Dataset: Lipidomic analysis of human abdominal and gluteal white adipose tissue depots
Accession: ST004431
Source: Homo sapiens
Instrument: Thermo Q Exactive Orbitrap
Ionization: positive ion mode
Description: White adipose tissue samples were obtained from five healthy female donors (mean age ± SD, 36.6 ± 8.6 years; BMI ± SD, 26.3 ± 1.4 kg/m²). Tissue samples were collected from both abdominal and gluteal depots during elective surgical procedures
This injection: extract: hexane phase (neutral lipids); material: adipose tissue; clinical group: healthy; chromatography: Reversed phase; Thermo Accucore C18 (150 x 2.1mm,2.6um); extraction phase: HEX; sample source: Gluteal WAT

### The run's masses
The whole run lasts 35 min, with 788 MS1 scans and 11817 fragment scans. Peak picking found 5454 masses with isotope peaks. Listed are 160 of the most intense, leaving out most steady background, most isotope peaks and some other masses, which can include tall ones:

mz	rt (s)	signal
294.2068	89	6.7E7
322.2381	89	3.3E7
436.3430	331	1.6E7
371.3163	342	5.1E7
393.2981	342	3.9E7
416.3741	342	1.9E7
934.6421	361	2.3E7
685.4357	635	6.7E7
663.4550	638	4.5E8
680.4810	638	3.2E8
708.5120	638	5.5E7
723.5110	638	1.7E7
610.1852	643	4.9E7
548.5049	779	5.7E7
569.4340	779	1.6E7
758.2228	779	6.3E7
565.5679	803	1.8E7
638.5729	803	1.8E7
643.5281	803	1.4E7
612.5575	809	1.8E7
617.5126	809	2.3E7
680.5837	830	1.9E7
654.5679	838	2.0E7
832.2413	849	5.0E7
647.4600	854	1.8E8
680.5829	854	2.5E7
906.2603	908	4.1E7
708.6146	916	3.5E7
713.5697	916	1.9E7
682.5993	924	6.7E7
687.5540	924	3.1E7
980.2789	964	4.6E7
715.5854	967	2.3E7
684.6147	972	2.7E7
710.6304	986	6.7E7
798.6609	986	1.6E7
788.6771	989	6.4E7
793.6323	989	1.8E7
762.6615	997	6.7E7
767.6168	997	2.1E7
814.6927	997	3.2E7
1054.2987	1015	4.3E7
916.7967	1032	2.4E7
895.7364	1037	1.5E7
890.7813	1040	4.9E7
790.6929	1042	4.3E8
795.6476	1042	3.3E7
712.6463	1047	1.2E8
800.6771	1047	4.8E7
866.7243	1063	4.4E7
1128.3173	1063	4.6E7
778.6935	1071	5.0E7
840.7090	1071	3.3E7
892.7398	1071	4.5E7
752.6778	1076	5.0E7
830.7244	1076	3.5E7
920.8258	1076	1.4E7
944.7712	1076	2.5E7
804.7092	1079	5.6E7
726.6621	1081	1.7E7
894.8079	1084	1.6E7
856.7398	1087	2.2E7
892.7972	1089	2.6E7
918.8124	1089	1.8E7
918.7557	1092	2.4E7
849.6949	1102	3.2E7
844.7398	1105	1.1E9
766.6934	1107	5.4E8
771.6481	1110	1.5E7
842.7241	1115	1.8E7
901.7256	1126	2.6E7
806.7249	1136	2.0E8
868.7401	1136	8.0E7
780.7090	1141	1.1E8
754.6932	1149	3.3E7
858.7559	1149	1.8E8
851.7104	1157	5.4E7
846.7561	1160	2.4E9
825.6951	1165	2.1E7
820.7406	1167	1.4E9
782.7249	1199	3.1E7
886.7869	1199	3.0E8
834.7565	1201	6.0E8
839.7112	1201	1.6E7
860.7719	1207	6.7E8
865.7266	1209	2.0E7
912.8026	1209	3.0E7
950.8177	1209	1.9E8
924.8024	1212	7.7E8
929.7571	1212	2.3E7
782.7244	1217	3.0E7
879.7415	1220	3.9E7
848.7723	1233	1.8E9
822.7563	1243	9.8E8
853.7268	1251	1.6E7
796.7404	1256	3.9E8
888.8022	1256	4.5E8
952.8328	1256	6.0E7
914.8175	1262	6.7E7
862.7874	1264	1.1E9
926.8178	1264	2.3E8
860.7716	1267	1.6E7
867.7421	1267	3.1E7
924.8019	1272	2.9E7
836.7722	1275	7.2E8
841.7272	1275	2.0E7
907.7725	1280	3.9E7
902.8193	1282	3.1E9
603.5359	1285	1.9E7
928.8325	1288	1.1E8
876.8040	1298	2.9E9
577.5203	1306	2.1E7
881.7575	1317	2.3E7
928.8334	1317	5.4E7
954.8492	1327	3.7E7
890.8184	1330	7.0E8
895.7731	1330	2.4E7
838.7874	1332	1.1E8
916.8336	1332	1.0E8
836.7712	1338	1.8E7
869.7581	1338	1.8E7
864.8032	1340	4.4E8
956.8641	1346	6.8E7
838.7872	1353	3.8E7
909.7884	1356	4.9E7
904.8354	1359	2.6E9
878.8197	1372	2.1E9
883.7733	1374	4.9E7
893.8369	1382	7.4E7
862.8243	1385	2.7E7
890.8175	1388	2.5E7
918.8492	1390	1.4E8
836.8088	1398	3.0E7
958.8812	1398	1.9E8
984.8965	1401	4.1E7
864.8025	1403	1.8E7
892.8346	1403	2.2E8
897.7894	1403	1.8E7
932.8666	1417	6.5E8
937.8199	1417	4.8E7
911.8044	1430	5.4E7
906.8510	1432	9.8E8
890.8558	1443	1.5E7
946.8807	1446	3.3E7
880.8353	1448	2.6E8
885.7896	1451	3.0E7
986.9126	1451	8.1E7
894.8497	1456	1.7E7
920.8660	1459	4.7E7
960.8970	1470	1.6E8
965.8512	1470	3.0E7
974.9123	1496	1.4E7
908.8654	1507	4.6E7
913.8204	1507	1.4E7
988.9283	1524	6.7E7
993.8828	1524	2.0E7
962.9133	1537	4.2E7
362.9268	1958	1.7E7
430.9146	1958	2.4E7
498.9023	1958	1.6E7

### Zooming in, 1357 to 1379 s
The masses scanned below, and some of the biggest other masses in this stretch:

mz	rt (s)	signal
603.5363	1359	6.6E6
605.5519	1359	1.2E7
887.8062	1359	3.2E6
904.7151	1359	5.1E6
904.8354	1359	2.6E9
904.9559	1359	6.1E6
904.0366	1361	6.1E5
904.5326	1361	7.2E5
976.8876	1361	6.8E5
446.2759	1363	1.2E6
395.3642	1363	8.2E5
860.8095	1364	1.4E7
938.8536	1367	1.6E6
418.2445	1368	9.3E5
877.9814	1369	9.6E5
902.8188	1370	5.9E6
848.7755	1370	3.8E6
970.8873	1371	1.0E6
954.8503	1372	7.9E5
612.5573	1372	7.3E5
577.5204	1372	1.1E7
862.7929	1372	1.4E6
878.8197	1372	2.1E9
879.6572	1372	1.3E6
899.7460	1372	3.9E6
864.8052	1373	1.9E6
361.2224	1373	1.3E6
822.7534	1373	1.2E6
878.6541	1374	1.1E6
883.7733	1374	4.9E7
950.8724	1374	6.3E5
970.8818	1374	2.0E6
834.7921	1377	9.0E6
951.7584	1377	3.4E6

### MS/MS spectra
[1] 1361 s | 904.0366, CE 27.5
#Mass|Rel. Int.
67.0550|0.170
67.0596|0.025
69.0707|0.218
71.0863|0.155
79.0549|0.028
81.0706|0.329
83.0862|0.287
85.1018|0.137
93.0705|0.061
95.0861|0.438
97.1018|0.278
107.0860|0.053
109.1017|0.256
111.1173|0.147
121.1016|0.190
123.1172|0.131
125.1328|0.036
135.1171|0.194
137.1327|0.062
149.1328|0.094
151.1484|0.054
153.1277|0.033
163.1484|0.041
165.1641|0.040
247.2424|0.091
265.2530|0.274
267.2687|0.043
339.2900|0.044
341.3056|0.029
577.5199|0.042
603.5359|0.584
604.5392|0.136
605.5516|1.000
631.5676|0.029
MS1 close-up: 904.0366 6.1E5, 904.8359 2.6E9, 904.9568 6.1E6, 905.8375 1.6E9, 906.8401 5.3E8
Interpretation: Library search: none. No formula scored well. Fragments with one fitting formula: 151.1484 C11H19+, 137.1327 C10H17+, 111.1173 C8H15+, 109.1017 C8H13+, 107.0860 C8H11+, 97.1018 C7H13+, 95.0861 C7H11+, 93.0705 C7H9+, 85.1018 C6H13+, 83.0862 C6H11+, 81.0706 C6H9+, 71.0863 C5H11+, 69.0707 C5H9+, 67.0550 C5H7+. The spectrum may be mixed.

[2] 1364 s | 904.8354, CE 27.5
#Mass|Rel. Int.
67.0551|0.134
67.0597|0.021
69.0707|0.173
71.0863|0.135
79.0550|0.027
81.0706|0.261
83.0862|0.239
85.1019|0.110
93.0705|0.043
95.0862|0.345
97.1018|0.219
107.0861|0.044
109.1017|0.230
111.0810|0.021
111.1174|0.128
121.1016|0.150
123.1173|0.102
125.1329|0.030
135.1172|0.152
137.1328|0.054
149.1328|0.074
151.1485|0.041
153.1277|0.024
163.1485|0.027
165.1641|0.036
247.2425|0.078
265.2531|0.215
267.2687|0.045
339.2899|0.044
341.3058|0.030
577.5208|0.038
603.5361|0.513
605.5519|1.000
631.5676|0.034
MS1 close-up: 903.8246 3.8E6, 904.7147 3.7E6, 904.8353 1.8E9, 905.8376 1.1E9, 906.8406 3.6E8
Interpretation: triacylglycerol; TG 54:2; C57H106O6; [M+NH4]+.
Peaks: 67.0551 = C5H7+; 69.0707 = C5H9+; 71.0863 = C5H11+; 81.0706 = C6H9+; 83.0862 = C6H11+; 85.1019 = C6H13+; 93.0705 = C7H9+; 95.0862 = C7H11+; 97.1018 = C7H13+; 107.0861 = C8H11+; 109.1017 = C8H13+; 111.1174 = C8H15+; 137.1328 = C10H17+; 151.1485 = C11H19+; 247.2425 = C18H31+; 265.2531 = C18H33O+; 267.2687 = C18H35O+; 339.2899 = C21H39O3+; 603.5361 = C39H71O4+; 605.5519 = C39H73O4+

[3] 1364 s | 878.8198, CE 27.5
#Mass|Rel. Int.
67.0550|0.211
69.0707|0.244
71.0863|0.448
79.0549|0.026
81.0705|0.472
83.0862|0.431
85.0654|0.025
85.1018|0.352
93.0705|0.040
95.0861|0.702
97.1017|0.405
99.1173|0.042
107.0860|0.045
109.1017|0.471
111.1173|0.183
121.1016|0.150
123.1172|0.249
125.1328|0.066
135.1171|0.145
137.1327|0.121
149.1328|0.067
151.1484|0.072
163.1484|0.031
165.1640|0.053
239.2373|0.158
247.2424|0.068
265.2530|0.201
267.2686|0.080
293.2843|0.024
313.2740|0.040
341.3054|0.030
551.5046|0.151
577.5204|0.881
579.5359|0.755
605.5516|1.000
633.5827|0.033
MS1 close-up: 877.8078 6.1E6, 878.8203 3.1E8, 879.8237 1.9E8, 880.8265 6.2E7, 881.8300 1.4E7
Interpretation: [M+NH4]+ of TG 52:1, C55H104O6 (rule-based lipid annotation).
Peaks: 67.0550 = C5H7+; 69.0707 = C5H9+; 71.0863 = C5H11+; 81.0705 = C6H9+; 83.0862 = C6H11+; 85.1018 = C6H13+; 93.0705 = C7H9+; 95.0861 = C7H11+; 97.1017 = C7H13+; 99.1173 = C7H15+; 107.0860 = C8H11+; 109.1017 = C8H13+; 111.1173 = C8H15+; 125.1328 = C9H17+; 137.1327 = C10H17+; 151.1484 = C11H19+; 165.1640 = C12H21+; 239.2373 = C16H31O+; 247.2424 = C18H31+; 265.2530 = C18H33O+; 267.2686 = C18H35O+; 551.5046 = C35H67O4+; 577.5204 = C37H69O4+; 579.5359 = C37H71O4+; 605.5516 = C39H73O4+

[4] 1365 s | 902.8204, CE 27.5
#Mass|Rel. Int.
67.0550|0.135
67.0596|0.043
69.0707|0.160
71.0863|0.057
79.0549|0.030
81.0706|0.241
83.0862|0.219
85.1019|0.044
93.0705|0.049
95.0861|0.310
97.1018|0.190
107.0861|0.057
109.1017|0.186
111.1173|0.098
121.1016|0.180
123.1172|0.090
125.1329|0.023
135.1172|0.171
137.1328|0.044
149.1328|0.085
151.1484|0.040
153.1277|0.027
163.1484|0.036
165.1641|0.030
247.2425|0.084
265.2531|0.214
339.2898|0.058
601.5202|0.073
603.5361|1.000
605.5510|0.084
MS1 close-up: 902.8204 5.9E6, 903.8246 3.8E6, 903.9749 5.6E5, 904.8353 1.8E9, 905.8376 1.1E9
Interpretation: Level 3: TG 54:3 | C57H104O6 | [M+NH4]+. Only the total of carbons and double bonds is known.
Peaks: 67.0550 = C5H7+; 69.0707 = C5H9+; 71.0863 = C5H11+; 81.0706 = C6H9+; 83.0862 = C6H11+; 85.1019 = C6H13+; 93.0705 = C7H9+; 95.0861 = C7H11+; 97.1018 = C7H13+; 107.0861 = C8H11+; 109.1017 = C8H13+; 111.1173 = C8H15+; 137.1328 = C10H17+; 151.1484 = C11H19+; 247.2425 = C18H31+; 265.2531 = C18H33O+; 339.2898 = C21H39O3+; 601.5202 = C39H69O4+; 603.5361 = C39H71O4+; 605.5510 = C39H73O4+

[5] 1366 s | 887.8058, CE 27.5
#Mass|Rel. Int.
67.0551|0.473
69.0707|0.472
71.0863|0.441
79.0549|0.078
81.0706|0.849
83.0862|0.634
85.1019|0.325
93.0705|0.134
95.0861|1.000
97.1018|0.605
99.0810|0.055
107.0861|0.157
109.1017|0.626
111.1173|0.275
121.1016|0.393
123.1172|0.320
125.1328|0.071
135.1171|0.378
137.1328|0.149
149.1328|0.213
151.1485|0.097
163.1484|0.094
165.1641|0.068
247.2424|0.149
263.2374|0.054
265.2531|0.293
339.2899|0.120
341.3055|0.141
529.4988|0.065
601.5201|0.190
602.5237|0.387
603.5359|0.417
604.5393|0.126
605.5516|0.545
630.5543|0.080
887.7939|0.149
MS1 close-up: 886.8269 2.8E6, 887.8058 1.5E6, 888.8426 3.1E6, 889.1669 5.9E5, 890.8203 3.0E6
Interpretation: Appears at about the same time as scan 2, and together they fit one molecule, C57H106O6, as [M+NH4]+ there and [M+H]+ here. The ion is then C57H107O6+.
Peaks: 67.0551 = C5H7+; 69.0707 = C5H9+; 71.0863 = C5H11+; 79.0549 = C6H7+; 81.0706 = C6H9+; 83.0862 = C6H11+; 85.1019 = C6H13+; 93.0705 = C7H9+; 95.0861 = C7H11+; 97.1018 = C7H13+; 99.0810 = C6H11O+; 107.0861 = C8H11+; 109.1017 = C8H13+; 111.1173 = C8H15+; 125.1328 = C9H17+; 137.1328 = C10H17+; 151.1485 = C11H19+; 163.1484 = C12H19+; 165.1641 = C12H21+; 247.2424 = C18H31+; 263.2374 = C18H31O+; 265.2531 = C18H33O+; 339.2899 = C21H39O3+; 341.3055 = C21H41O3+; 529.4988 = C36H65O2+; 601.5201 = C39H69O4+; 603.5359 = C39H71O4+; 605.5516 = C39H73O4+

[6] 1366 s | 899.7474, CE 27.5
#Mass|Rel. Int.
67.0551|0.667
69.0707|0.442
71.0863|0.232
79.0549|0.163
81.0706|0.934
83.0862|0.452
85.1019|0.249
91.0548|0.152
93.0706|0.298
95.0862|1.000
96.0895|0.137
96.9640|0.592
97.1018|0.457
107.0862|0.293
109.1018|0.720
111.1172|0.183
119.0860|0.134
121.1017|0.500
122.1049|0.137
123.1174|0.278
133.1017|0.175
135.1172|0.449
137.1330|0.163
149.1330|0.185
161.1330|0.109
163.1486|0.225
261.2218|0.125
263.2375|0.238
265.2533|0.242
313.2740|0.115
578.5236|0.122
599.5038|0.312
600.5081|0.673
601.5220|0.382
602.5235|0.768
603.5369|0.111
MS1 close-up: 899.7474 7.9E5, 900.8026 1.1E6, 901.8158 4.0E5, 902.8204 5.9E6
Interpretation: Elutes with scan 3, and the two masses fit one molecule, C55H104O6, as [M+NH4]+ there and [M+K]+ here. That would make the ion C55H104KO6+.
Peaks: 67.0551 = C5H7+; 69.0707 = C5H9+; 71.0863 = C5H11+; 79.0549 = C6H7+; 81.0706 = C6H9+; 83.0862 = C6H11+; 85.1019 = C6H13+; 91.0548 = C7H7+; 93.0706 = C7H9+; 95.0862 = C7H11+; 97.1018 = C7H13+; 107.0862 = C8H11+; 109.1018 = C8H13+; 111.1172 = C8H15+; 119.0860 = C9H11+; 133.1017 = C10H13+; 137.1330 = C10H17+; 161.1330 = C12H17+; 163.1486 = C12H19+; 261.2218 = C18H29O+; 263.2375 = C18H31O+; 265.2533 = C18H33O+; 578.5236 = C39H71K+•; 601.5220 = C39H69O4+; 603.5369 = C39H71O4+

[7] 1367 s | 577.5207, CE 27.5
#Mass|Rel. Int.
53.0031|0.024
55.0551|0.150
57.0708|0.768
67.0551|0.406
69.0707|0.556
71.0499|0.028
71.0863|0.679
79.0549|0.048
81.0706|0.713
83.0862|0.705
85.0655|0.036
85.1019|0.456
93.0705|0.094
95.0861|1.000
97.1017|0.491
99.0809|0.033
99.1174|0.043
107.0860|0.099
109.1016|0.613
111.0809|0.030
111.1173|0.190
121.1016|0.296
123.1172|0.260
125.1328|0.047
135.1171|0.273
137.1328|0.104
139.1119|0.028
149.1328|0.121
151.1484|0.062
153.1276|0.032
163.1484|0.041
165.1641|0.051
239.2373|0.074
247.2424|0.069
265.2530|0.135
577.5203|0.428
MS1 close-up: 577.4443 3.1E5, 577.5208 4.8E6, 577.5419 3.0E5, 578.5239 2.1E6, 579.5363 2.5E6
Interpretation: Appears at about the same time as scan 3, whose fragments include this mass, so it may be a piece formed before the scan. Without that clue: Ion formula C37H69O4+; adduct and structure open. (p = 1.00).
Peaks: 55.0551 = C4H7+; 57.0708 = C4H9+; 67.0551 = C5H7+; 69.0707 = C5H9+; 71.0863 = C5H11+; 79.0549 = C6H7+; 81.0706 = C6H9+; 83.0862 = C6H11+; 85.1019 = C6H13+; 93.0705 = C7H9+; 95.0861 = C7H11+; 97.1017 = C7H13+; 99.1174 = C7H15+; 107.0860 = C8H11+; 109.1016 = C8H13+; 111.1173 = C8H15+; 125.1328 = C9H17+; 137.1328 = C10H17+; 151.1484 = C11H19+; 163.1484 = C12H19+; 165.1641 = C12H21+; 239.2373 = C16H31O+; 247.2424 = C18H31+; 265.2530 = C18H33O+; 577.5203 = C37H69O4+ (precursor)

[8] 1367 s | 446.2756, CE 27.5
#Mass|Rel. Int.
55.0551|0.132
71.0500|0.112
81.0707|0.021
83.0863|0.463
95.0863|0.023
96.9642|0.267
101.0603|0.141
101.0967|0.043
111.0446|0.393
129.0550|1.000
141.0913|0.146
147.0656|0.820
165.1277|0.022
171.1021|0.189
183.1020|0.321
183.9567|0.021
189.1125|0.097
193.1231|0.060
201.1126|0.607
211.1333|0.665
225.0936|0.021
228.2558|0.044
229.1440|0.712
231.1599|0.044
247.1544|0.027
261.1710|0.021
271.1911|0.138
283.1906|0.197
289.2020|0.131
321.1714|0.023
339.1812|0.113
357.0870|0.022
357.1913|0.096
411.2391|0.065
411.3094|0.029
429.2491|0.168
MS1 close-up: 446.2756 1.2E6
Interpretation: Likely formula C22H36O8 ([M+NH4]+, ion C22H40NO8+). (p = 0.92).
Peaks: 55.0551 = C4H7+; 71.0500 = C4H7O+; 83.0863 = C6H11+; 101.0603 = C5H9O2+; 101.0967 = C6H13O+; 111.0446 = C6H7O2+; 129.0550 = C6H9O3+; 141.0913 = C8H13O2+; 147.0656 = C6H11O4+; 171.1021 = C9H15O3+; 183.1020 = C10H15O3+; 189.1125 = C9H17O4+; 193.1231 = C12H17O2+; 201.1126 = C10H17O4+; 211.1333 = C12H19O3+; 229.1440 = C12H21O4+; 231.1599 = C12H23O4+; 271.1911 = C15H27O4+; 289.2020 = C15H29O5+; 357.1913 = C18H29O7+; 411.2391 = C22H35O7+; 429.2491 = C22H37O8+
Possible structures for C22H36O8 [M+NH4]+ (probability): O=C1CCCCC(=O)OCCCCOC(=O)CCCCC(=O)OCCCCCCO1 (in silico) (9%); CC1(C)COC(=O)CCCCC(=O)OCC(C)(C)COC(=O)CCCCC(=O)OC1 (4%); O=C1CCCCCCC(=O)OCCCCOC(=O)CCCCC(=O)OCCCCO1 (in silico) (3%); something else (84%)

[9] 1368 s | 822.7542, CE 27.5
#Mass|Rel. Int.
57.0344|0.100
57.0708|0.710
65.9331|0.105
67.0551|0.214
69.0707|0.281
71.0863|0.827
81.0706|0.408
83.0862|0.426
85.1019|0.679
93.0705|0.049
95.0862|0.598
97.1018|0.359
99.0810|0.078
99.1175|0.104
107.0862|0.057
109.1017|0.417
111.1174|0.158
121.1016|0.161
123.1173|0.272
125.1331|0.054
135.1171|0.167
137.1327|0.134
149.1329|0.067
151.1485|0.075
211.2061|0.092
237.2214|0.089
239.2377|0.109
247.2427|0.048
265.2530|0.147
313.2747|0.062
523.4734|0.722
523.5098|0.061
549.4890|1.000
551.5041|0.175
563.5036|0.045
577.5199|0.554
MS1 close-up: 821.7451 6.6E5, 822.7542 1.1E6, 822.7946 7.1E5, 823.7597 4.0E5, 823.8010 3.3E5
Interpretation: Lipid: TG 48:1 (C51H96O6, [M+NH4]+). Only the total of carbons and double bonds is known.
Peaks: 57.0344 = C3H5O+; 57.0708 = C4H9+; 67.0551 = C5H7+; 69.0707 = C5H9+; 71.0863 = C5H11+; 81.0706 = C6H9+; 83.0862 = C6H11+; 85.1019 = C6H13+; 93.0705 = C7H9+; 95.0862 = C7H11+; 97.1018 = C7H13+; 99.0810 = C6H11O+; 99.1175 = C7H15+; 107.0862 = C8H11+; 109.1017 = C8H13+; 111.1174 = C8H15+; 125.1331 = C9H17+; 137.1327 = C10H17+; 151.1485 = C11H19+; 211.2061 = C14H27O+; 239.2377 = C16H31O+; 247.2427 = C18H31+; 265.2530 = C18H33O+; 313.2747 = C19H37O3+; 523.4734 = C33H63O4+; 523.5098 = C34H67O3+; 549.4890 = C35H65O4+; 551.5041 = C35H67O4+; 577.5199 = C37H69O4+

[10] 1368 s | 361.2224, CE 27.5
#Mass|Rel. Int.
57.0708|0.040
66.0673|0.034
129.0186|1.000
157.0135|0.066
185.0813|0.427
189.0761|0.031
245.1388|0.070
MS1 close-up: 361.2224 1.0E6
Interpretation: [M+H]+, C18H32O7, CCCCOC(=O)CC(O)(CC(=O)OCCCC)C(=O)OCCCC, Tributyl citrate [level 2].
Peaks: 57.0708 = C4H9+; 129.0186 = C5H5O4+; 157.0135 = C6H5O5+; 185.0813 = C9H13O4+

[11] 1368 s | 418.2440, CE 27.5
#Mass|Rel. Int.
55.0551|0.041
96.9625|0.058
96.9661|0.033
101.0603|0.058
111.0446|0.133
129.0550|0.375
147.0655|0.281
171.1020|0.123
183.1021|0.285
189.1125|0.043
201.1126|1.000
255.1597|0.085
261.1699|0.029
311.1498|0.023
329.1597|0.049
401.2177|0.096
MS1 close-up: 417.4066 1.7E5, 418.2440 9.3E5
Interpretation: Ion formula C20H36NO8+; adduct and structure open. (p = 1.00).
Peaks: 55.0551 = C4H7+; 101.0603 = C5H9O2+; 111.0446 = C6H7O2+; 129.0550 = C6H9O3+; 147.0655 = C6H11O4+; 171.1020 = C9H15O3+; 183.1021 = C10H15O3+; 189.1125 = C9H17O4+; 201.1126 = C10H17O4+; 255.1597 = C14H23O4+; 401.2177 = C20H33O8+

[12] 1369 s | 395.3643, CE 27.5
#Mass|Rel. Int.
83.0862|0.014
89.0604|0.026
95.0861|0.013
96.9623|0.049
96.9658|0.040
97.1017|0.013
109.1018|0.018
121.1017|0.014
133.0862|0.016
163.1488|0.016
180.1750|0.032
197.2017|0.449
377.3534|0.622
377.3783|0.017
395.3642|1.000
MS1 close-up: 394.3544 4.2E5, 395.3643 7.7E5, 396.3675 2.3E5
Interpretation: Best ion formula, uncertain: C24H47N2O2+. (p = 0.78).
Peaks: 180.1750 = C12H22N+; 197.2017 = C12H25N2+; 377.3534 = C24H45N2O+; 395.3642 = C24H47N2O2+ (precursor)

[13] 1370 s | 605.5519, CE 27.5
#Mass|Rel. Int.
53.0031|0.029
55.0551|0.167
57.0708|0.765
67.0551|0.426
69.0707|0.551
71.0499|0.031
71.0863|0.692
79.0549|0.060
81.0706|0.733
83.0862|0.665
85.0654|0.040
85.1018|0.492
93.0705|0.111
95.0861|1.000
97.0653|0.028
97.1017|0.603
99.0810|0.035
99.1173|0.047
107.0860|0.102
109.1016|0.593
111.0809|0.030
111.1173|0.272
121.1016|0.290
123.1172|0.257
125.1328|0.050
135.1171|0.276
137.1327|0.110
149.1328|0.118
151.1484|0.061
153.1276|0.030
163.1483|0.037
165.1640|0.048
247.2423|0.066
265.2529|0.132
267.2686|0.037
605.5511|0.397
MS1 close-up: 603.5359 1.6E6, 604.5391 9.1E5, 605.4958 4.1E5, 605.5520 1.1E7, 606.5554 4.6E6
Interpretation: Comes out with scan 2, which has this ion among its fragments, so it may be a piece broken off in the ion source. Going by this scan only: Ion formula C39H73O4+; adduct and structure open. (p = 1.00).
Peaks: 55.0551 = C4H7+; 57.0708 = C4H9+; 67.0551 = C5H7+; 69.0707 = C5H9+; 71.0863 = C5H11+; 79.0549 = C6H7+; 81.0706 = C6H9+; 83.0862 = C6H11+; 85.0654 = C5H9O+; 85.1018 = C6H13+; 93.0705 = C7H9+; 95.0861 = C7H11+; 97.1017 = C7H13+; 99.1173 = C7H15+; 107.0860 = C8H11+; 109.1016 = C8H13+; 111.1173 = C8H15+; 125.1328 = C9H17+; 137.1327 = C10H17+; 151.1484 = C11H19+; 165.1640 = C12H21+; 247.2423 = C18H31+; 265.2529 = C18H33O+; 605.5511 = C39H73O4+ (precursor)

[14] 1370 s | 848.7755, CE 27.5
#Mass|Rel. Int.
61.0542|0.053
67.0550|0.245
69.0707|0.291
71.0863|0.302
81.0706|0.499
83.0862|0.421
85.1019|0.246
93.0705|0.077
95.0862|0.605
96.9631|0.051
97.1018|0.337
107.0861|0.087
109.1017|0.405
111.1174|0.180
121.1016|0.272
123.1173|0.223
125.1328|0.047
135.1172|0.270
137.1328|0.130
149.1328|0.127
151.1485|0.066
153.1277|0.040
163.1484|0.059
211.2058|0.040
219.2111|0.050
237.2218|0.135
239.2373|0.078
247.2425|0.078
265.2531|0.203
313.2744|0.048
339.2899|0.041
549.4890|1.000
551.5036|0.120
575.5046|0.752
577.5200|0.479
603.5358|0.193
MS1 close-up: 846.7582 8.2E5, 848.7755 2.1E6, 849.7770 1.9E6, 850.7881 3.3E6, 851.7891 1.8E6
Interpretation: [M+NH4]+ of TG 50:2, C53H98O6 (rule-based lipid annotation). Only the total of carbons and double bonds is known.
Peaks: 67.0550 = C5H7+; 69.0707 = C5H9+; 71.0863 = C5H11+; 81.0706 = C6H9+; 83.0862 = C6H11+; 85.1019 = C6H13+; 93.0705 = C7H9+; 95.0862 = C7H11+; 97.1018 = C7H13+; 107.0861 = C8H11+; 109.1017 = C8H13+; 111.1174 = C8H15+; 125.1328 = C9H17+; 137.1328 = C10H17+; 151.1485 = C11H19+; 153.1277 = C10H17O+; 163.1484 = C12H19+; 211.2058 = C14H27O+; 219.2111 = C16H27+; 237.2218 = C16H29O+; 239.2373 = C16H31O+; 247.2425 = C18H31+; 265.2531 = C18H33O+; 313.2744 = C19H37O3+; 339.2899 = C21H39O3+; 549.4890 = C35H65O4+; 575.5046 = C37H67O4+; 577.5200 = C37H69O4+; 603.5358 = C39H71O4+

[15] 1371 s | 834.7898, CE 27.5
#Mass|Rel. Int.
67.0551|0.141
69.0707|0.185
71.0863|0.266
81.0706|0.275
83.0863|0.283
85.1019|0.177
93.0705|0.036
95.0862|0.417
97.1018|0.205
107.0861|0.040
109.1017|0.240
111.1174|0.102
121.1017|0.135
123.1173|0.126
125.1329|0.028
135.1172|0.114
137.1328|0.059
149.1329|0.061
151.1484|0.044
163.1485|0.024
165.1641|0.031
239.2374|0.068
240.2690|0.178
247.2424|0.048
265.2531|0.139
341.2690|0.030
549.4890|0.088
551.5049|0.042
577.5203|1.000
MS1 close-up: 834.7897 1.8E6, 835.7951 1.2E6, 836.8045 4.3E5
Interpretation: Likely formula C53H100O5 ([M+NH4]+, ion C53H104NO5+). (p = 0.97).
Peaks: 67.0551 = C5H7+; 69.0707 = C5H9+; 71.0863 = C5H11+; 81.0706 = C6H9+; 83.0863 = C6H11+; 85.1019 = C6H13+; 95.0862 = C7H11+; 97.1018 = C7H13+; 109.1017 = C8H13+; 111.1174 = C8H15+; 137.1328 = C10H17+; 151.1484 = C11H19+; 239.2374 = C16H31O+; 240.2690 = C16H34N+; 247.2424 = C18H31+; 265.2531 = C18H33O+; 549.4890 = C35H65O4+; 551.5049 = C35H67O4+; 577.5203 = C37H69O4+

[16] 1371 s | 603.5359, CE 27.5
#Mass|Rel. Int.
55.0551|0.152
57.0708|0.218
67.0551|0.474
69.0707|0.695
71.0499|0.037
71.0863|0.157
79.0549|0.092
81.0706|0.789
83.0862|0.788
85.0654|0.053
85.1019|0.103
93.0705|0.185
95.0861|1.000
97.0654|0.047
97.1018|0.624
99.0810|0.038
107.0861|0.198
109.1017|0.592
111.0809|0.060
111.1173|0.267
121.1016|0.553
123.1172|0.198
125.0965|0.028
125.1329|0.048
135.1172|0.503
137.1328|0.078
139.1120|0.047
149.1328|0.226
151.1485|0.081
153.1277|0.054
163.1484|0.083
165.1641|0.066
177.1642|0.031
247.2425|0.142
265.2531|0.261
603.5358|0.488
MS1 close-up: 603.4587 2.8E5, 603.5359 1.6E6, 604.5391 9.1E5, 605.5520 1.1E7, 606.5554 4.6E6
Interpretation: Comes out with scan 2, whose fragments include this mass, so it may be a piece formed before the scan. Without that clue: Ion formula C39H71O4+; adduct and structure open. (p = 1.00). Likely class: Glycerolipids.
Peaks: 55.0551 = C4H7+; 57.0708 = C4H9+; 67.0551 = C5H7+; 69.0707 = C5H9+; 71.0863 = C5H11+; 79.0549 = C6H7+; 81.0706 = C6H9+; 83.0862 = C6H11+; 85.0654 = C5H9O+; 85.1019 = C6H13+; 93.0705 = C7H9+; 95.0861 = C7H11+; 97.0654 = C6H9O+; 97.1018 = C7H13+; 107.0861 = C8H11+; 109.1017 = C8H13+; 111.0809 = C7H11O+; 111.1173 = C8H15+; 125.1329 = C9H17+; 137.1328 = C10H17+; 139.1120 = C9H15O+; 151.1485 = C11H19+; 153.1277 = C10H17O+; 163.1484 = C12H19+; 165.1641 = C12H21+; 247.2425 = C18H31+; 265.2531 = C18H33O+; 603.5358 = C39H71O4+ (precursor)

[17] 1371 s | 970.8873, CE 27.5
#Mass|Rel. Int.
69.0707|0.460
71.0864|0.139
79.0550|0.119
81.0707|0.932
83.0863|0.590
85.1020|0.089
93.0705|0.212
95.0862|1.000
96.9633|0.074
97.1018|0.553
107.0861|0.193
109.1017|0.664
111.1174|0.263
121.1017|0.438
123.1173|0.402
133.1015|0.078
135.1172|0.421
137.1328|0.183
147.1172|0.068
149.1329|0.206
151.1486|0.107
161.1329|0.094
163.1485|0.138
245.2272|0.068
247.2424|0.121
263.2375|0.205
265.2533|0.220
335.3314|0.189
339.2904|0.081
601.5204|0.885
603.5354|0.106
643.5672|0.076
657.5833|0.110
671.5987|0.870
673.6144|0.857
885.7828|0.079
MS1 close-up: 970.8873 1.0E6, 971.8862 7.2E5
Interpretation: Best ion formula, uncertain: C62H116NO6+.
Peaks: 69.0707 = C5H9+; 71.0864 = C5H11+; 79.0550 = C6H7+; 81.0707 = C6H9+; 83.0863 = C6H11+; 85.1020 = C6H13+; 93.0705 = C7H9+; 95.0862 = C7H11+; 97.1018 = C7H13+; 107.0861 = C8H11+; 109.1017 = C8H13+; 111.1174 = C8H15+; 133.1015 = C10H13+; 137.1328 = C10H17+; 147.1172 = C11H15+; 151.1486 = C11H19+; 161.1329 = C12H17+; 163.1485 = C12H19+; 245.2272 = C18H29+; 247.2424 = C18H31+; 263.2375 = C18H31O+; 265.2533 = C18H33O+; 335.3314 = C23H43O+; 339.2904 = C21H39O3+; 601.5204 = C39H69O4+; 603.5354 = C39H71O4+; 643.5672 = C42H75O4+; 657.5833 = C43H77O4+; 671.5987 = C44H79O4+; 673.6144 = C44H81O4+

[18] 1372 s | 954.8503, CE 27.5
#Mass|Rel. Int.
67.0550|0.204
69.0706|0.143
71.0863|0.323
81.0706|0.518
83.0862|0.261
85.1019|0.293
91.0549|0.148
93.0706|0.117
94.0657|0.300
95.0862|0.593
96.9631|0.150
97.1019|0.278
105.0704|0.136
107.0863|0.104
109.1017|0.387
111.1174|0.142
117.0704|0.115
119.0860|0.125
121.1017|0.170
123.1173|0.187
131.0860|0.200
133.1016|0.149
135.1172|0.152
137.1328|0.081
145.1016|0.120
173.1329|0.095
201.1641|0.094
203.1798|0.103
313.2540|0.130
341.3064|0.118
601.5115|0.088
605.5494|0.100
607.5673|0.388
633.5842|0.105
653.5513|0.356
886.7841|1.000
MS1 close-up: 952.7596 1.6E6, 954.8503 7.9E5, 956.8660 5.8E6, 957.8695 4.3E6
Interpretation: Ion formula C61H112NO6+; adduct and structure open. (p = 1.00).
Peaks: 67.0550 = C5H7+; 69.0706 = C5H9+; 71.0863 = C5H11+; 81.0706 = C6H9+; 83.0862 = C6H11+; 85.1019 = C6H13+; 91.0549 = C7H7+; 93.0706 = C7H9+; 95.0862 = C7H11+; 97.1019 = C7H13+; 105.0704 = C8H9+; 107.0863 = C8H11+; 109.1017 = C8H13+; 111.1174 = C8H15+; 117.0704 = C9H9+; 119.0860 = C9H11+; 131.0860 = C10H11+; 133.1016 = C10H13+; 137.1328 = C10H17+; 145.1016 = C11H13+; 173.1329 = C13H17+; 201.1641 = C15H21+; 203.1798 = C15H23+; 313.2540 = C22H33O+; 341.3064 = C21H41O3+; 607.5673 = C39H75O4+; 633.5842 = C41H77O4+; 653.5513 = C43H73O4+; 886.7841 = C60H102O4+•

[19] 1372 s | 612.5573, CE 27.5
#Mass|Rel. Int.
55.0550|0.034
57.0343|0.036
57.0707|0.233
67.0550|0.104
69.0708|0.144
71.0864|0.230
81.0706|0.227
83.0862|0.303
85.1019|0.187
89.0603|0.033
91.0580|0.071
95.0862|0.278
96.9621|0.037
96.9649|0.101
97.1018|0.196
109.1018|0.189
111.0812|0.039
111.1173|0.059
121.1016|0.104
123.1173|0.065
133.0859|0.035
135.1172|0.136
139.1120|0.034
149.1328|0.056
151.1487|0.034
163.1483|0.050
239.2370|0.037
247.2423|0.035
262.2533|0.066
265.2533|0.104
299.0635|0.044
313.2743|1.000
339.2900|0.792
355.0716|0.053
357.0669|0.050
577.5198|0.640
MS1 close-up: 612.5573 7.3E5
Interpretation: diacylglycerol; DG 16:0_18:1; C37H70O5; [M+NH4]+. Double-bond positions are not determined.
Peaks: 57.0707 = C4H9+; 67.0550 = C5H7+; 69.0708 = C5H9+; 71.0864 = C5H11+; 81.0706 = C6H9+; 83.0862 = C6H11+; 85.1019 = C6H13+; 95.0862 = C7H11+; 97.1018 = C7H13+; 109.1018 = C8H13+; 111.1173 = C8H15+; 163.1483 = C12H19+; 262.2533 = C18H32N+; 265.2533 = C18H33O+; 313.2743 = C19H37O3+; 339.2900 = C21H39O3+; 577.5198 = C37H69O4+

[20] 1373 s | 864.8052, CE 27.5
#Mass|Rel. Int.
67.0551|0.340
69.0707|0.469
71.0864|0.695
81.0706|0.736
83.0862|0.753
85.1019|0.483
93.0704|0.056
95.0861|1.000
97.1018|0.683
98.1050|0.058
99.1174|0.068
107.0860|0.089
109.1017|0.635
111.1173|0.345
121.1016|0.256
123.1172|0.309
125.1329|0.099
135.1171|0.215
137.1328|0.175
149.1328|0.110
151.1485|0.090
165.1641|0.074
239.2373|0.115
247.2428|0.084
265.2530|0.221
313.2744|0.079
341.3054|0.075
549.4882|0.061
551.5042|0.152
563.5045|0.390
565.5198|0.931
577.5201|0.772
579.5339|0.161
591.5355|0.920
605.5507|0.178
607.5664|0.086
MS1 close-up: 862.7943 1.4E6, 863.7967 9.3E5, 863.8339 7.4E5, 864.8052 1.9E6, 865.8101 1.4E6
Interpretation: triacylglycerol; TG 51:1; C54H102O6; [M+NH4]+. Only the total of carbons and double bonds is known.
Peaks: 67.0551 = C5H7+; 69.0707 = C5H9+; 71.0864 = C5H11+; 81.0706 = C6H9+; 83.0862 = C6H11+; 85.1019 = C6H13+; 93.0704 = C7H9+; 95.0861 = C7H11+; 97.1018 = C7H13+; 99.1174 = C7H15+; 107.0860 = C8H11+; 109.1017 = C8H13+; 111.1173 = C8H15+; 125.1329 = C9H17+; 137.1328 = C10H17+; 151.1485 = C11H19+; 165.1641 = C12H21+; 239.2373 = C16H31O+; 247.2428 = C18H31+; 265.2530 = C18H33O+; 313.2744 = C19H37O3+; 341.3054 = C21H41O3+; 551.5042 = C35H67O4+; 563.5045 = C36H67O4+; 565.5198 = C36H69O4+; 577.5201 = C37H69O4+; 591.5355 = C38H71O4+

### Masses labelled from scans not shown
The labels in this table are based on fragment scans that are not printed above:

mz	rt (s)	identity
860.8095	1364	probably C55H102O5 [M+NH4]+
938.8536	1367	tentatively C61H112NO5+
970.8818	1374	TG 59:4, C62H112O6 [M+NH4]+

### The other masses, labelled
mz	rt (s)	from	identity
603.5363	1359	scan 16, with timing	C39H71O4+, probably an in-source fragment of the molecule that gives 904.8354 (TG 54:2)
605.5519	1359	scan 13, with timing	C39H73O4+, probably an in-source fragment of the molecule that gives 904.8354 (TG 54:2)
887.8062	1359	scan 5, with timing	probably [M+H]+ of the molecule that gives 904.8354 (TG 54:2)
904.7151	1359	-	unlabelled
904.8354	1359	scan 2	TG 54:2, C57H106O6 [M+NH4]+
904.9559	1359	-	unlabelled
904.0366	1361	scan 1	unlabelled
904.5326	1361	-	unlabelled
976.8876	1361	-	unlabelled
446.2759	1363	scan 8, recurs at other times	probably C22H36O8 [M+NH4]+ (perhaps background, or a peak's tail)
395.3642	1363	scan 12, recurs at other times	tentatively C24H47N2O2+ (perhaps background, or a peak's tail)
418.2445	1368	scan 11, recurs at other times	C20H36NO8+ (perhaps background, or a peak's tail)
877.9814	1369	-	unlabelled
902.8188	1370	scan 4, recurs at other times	TG 54:3, C57H104O6 [M+NH4]+ (perhaps background, or a peak's tail)
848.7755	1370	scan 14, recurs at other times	TG 50:2, C53H98O6 [M+NH4]+ (perhaps background, or a peak's tail)
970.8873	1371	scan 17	tentatively C62H116NO6+
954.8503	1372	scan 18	C61H112NO6+
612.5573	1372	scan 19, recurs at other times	DG 16:0_18:1, C37H70O5 [M+NH4]+ (perhaps background, or a peak's tail)
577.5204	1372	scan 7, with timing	C37H69O4+, probably an in-source fragment of the molecule that gives 878.8197 (TG 52:1)
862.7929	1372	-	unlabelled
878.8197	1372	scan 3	TG 52:1, C55H104O6 [M+NH4]+
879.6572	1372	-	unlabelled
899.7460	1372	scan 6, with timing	probably [M+K]+ of the molecule that gives 878.8197 (TG 52:1)
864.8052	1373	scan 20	TG 51:1, C54H102O6 [M+NH4]+
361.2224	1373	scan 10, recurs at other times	putatively Tributyl citrate, C18H32O7 [M+H]+, usually a lab contaminant (perhaps background, or a peak's tail)
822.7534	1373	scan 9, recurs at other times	TG 48:1, C51H96O6 [M+NH4]+ (perhaps background, or a peak's tail)
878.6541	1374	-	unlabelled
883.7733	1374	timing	probably [M+Na]+ of the molecule that gives 878.8197 (TG 52:1)
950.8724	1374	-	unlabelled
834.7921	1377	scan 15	probably C53H100O5 [M+NH4]+
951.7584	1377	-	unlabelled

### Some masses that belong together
- At 1359 s, 4 masses probably come from one molecule, TG 54:2 (C57H106O6): 904.8354 [M+NH4]+, 887.8062 [M+H]+, 603.5363 fragment and 605.5519 fragment.
- At 1372 s, 4 masses probably come from one molecule, TG 52:1 (C55H104O6): 878.8197 [M+NH4]+, 883.7733 [M+Na]+, 899.7460 [M+K]+ and 577.5204 fragment.